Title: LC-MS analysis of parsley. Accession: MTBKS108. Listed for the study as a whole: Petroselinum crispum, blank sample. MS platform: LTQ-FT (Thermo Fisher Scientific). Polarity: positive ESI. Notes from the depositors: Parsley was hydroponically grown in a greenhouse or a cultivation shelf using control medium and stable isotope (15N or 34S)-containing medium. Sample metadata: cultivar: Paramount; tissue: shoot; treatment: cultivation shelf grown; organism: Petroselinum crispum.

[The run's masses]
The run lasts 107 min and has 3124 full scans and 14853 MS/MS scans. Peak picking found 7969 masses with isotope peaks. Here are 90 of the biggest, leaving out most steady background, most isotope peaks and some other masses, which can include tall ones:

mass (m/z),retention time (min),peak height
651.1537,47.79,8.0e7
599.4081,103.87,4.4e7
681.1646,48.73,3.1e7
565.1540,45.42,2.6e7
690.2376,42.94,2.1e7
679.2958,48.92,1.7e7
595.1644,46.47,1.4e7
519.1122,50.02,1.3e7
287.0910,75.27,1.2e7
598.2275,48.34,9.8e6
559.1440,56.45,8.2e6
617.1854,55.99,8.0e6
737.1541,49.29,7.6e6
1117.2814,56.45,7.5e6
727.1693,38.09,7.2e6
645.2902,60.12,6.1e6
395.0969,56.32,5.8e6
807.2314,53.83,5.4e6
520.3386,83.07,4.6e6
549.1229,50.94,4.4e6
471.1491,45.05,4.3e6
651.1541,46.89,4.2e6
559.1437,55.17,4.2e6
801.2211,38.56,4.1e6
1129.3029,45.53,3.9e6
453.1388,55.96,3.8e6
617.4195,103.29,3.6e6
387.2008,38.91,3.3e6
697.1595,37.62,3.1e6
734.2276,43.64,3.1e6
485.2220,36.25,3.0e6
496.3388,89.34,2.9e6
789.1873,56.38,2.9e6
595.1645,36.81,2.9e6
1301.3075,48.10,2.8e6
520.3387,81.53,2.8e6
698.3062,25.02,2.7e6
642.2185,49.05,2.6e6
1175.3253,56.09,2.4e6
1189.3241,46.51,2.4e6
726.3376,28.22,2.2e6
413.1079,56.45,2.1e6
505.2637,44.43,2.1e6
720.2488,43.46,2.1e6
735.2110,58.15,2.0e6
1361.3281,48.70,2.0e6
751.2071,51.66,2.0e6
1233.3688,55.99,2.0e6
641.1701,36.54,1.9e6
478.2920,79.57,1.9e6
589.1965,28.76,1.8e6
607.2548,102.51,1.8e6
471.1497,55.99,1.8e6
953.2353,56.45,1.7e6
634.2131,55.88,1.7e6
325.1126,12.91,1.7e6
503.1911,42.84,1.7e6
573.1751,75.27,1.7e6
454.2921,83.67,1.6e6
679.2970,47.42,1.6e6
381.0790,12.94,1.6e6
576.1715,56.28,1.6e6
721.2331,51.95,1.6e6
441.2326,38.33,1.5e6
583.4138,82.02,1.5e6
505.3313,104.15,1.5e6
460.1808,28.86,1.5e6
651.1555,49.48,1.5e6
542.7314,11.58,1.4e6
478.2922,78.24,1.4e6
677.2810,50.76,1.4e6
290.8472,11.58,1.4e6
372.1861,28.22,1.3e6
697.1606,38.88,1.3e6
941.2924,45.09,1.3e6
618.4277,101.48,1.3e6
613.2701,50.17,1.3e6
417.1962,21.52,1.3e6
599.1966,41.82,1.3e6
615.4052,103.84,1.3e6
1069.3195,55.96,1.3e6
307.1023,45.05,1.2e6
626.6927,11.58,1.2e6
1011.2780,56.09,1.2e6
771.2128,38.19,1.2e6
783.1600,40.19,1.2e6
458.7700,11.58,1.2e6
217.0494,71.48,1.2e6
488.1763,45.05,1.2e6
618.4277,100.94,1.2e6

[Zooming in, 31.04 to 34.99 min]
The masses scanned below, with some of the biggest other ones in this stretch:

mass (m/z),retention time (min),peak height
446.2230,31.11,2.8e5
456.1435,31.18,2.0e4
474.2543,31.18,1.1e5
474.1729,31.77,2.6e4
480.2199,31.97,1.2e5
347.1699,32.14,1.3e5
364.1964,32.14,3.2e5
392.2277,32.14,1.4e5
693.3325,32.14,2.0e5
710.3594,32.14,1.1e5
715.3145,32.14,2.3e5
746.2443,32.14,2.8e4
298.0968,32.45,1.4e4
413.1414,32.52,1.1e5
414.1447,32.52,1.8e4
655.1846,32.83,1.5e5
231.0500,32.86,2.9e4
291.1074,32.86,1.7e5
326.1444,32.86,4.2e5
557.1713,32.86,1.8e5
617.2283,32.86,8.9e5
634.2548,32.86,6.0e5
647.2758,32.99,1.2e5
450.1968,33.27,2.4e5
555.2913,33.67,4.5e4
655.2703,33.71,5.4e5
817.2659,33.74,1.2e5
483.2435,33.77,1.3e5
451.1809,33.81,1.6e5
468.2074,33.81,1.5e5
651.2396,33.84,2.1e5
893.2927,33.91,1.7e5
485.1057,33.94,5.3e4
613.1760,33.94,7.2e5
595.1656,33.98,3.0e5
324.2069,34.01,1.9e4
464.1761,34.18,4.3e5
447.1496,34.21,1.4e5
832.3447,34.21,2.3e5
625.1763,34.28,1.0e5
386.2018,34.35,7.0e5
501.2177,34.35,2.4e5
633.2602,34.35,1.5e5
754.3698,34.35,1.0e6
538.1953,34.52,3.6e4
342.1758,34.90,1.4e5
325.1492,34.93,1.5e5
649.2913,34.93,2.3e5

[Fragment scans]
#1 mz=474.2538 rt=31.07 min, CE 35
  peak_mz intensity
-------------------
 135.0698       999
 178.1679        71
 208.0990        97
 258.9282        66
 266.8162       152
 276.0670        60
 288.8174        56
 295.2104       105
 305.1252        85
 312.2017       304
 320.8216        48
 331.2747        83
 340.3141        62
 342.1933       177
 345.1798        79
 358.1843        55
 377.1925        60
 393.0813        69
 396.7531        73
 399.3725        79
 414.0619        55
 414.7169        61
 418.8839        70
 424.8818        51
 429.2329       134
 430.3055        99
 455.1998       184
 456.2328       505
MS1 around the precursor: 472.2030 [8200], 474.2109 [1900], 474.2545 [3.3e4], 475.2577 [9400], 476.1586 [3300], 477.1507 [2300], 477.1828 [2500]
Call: Precursor loses CH3NO to 429.2329, C6H10O5 to 312.2017. No formula scored well. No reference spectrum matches.

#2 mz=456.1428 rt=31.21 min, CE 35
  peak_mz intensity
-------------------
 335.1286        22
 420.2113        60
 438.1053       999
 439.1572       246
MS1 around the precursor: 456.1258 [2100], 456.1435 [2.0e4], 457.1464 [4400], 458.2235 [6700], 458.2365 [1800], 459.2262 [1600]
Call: No formula scored well. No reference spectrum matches.

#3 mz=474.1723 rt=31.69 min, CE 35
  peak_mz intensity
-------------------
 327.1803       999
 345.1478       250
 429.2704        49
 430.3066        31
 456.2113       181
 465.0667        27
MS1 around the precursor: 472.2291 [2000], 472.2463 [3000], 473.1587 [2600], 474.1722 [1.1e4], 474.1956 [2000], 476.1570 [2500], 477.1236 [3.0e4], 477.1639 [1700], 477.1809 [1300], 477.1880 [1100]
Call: Ranked ion formulas (unconfirmed): C22H29NNaO9+ 0.12; C20H32N3O6S2+ 0.12. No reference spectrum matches.

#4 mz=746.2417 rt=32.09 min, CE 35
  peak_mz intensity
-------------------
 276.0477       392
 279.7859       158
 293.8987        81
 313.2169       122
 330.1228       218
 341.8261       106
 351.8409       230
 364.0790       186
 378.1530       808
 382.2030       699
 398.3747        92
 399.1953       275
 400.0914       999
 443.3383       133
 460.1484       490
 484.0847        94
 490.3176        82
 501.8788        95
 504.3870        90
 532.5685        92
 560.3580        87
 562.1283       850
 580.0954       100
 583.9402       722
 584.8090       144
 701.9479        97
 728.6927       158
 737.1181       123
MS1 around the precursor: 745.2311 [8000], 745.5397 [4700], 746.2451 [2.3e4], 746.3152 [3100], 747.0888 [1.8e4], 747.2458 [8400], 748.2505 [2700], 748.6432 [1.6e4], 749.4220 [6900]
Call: Ranked ion formulas (unconfirmed): C32H45NO17P+ 0.23. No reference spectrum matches.

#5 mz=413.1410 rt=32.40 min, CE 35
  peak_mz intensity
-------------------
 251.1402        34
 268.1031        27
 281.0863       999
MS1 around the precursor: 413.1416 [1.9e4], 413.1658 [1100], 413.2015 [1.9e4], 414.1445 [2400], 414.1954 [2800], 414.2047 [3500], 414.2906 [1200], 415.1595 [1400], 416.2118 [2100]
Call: No formula scored well. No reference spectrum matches. The spectrum may be mixed.

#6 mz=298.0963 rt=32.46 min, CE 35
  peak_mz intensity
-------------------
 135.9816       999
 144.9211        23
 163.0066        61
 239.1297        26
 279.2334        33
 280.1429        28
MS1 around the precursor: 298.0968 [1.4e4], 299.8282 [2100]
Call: No formula scored well. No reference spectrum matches.

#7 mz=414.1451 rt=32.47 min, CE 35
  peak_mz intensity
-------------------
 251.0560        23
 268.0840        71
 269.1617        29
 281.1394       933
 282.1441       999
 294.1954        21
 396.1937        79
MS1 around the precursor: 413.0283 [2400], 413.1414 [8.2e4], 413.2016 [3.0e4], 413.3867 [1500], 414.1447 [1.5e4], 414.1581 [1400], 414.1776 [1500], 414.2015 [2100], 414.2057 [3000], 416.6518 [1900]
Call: Ranked ion formulas (unconfirmed): C19H25N3NaO4S+ 0.12. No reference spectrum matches.

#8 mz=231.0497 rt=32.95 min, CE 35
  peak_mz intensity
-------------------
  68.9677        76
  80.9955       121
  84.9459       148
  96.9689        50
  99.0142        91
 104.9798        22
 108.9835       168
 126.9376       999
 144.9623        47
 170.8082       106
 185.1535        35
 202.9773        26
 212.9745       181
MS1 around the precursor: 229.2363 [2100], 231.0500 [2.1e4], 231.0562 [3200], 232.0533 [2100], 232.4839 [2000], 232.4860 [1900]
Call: Reads as inorganic or metal-containing ion.

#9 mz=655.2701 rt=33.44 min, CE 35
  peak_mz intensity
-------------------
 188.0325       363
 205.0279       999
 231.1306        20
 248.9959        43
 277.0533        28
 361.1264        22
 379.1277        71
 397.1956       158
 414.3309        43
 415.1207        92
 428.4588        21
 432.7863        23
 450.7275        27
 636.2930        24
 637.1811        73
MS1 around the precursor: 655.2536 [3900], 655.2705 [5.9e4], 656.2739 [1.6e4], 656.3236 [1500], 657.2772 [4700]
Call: No formula scored well. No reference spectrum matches.

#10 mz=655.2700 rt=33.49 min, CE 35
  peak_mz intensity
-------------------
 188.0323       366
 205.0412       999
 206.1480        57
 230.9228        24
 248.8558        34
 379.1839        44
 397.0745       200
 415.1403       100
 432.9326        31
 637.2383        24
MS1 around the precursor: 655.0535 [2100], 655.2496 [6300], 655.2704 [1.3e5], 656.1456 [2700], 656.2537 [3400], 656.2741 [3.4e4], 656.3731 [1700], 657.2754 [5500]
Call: No formula scored well. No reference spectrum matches.

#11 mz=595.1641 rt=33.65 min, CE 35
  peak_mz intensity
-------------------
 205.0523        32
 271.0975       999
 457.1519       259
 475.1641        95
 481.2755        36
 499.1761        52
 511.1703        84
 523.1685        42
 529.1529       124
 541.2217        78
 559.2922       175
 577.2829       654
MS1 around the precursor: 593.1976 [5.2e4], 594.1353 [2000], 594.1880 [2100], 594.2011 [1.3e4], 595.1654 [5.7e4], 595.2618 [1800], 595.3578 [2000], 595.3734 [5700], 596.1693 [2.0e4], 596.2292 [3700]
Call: Ion formula probably C27H31O15+. A better scan would help confirm this.
Annotated peaks:
- 529.1529 C23H29O14+ (C4H2O lost)
- 271.0975 C16H15O4+

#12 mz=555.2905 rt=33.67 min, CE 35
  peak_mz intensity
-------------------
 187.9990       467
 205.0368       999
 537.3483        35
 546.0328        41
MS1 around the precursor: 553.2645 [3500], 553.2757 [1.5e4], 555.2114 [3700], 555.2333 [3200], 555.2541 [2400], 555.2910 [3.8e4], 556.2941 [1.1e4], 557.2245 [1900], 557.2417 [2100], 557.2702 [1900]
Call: Ranked ion formulas (unconfirmed): C23H49N4O5P2S+ 0.18. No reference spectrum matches.

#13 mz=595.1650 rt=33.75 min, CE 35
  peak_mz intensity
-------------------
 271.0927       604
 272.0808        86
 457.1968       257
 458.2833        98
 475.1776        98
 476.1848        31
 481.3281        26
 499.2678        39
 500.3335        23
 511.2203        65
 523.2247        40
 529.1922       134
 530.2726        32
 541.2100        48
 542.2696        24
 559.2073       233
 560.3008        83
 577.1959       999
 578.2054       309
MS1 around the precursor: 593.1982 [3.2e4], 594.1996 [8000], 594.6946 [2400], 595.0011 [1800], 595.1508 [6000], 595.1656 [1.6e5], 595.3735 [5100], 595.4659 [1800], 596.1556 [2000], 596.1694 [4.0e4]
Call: Ion formula probably C27H31O15+. Some main peaks are unassigned, so the spectrum may be mixed.

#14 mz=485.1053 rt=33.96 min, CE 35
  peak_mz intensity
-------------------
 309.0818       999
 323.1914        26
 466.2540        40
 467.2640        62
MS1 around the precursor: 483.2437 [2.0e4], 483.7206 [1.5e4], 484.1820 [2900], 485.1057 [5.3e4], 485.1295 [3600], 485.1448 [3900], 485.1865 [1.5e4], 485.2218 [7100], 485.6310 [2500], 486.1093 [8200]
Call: Ranked ion formulas (unconfirmed): C22H22NaO11+ 0.48. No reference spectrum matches.

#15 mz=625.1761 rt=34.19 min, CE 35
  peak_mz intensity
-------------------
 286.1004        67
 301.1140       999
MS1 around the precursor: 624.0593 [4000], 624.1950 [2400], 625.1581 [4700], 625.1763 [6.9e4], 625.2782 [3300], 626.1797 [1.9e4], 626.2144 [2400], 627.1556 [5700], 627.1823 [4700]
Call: Ion formula probably C28H33O16+.
Annotated peaks:
- 301.1140 C10H21O10+

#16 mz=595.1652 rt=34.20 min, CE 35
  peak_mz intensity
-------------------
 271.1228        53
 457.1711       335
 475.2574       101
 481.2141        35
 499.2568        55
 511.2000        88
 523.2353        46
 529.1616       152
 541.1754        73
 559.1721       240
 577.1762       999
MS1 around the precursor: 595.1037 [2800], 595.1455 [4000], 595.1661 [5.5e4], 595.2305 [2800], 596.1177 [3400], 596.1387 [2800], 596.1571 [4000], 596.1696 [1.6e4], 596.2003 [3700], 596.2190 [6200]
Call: Ion formula probably C27H31O15+. A better scan would help confirm this. Some main peaks are unassigned, so the spectrum may be mixed.

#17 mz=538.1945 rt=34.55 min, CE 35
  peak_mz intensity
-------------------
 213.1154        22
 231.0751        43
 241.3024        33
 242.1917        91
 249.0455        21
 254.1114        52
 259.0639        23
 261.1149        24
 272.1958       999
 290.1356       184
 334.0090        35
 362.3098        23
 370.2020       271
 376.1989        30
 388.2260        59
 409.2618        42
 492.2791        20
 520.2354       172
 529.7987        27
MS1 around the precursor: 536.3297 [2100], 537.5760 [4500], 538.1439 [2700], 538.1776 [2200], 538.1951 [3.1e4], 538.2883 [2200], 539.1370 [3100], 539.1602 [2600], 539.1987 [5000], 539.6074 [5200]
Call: Ranked ion formulas (unconfirmed): C17H38N3O12P2+ 0.19; C24H33N3O9P+ 0.14. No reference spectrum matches.

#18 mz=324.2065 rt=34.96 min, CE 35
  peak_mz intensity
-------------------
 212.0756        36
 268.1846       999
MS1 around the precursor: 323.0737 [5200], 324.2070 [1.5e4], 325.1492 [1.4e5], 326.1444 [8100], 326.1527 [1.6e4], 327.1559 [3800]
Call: Ion formula probably C20H26N3O+. A better scan would help confirm this.

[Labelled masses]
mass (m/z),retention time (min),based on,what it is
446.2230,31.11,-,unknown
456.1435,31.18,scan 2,unknown
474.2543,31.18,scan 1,unknown
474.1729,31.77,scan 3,unknown
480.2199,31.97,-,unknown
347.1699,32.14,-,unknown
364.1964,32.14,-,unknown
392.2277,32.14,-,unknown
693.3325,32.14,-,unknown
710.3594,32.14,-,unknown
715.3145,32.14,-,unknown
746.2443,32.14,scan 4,unknown
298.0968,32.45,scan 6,unknown
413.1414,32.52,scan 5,unknown
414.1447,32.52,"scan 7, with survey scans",probably an isotope peak of 413.1414
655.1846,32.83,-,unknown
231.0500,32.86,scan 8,probably an inorganic or metal-containing ion
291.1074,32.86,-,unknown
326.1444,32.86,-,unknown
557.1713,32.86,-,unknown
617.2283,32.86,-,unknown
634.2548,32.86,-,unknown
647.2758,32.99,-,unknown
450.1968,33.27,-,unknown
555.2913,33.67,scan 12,unknown
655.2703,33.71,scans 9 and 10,unknown
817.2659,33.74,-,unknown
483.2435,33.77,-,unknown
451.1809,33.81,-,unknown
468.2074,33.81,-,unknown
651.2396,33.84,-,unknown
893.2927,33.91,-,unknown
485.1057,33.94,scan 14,unknown
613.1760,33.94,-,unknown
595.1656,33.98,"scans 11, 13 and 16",tentatively C27H31O15+
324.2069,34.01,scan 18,tentatively C20H26N3O+
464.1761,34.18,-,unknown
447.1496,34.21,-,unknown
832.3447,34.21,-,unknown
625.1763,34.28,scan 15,tentatively C28H33O16+
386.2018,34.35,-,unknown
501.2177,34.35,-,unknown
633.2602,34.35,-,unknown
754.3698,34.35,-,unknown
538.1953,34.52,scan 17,unknown
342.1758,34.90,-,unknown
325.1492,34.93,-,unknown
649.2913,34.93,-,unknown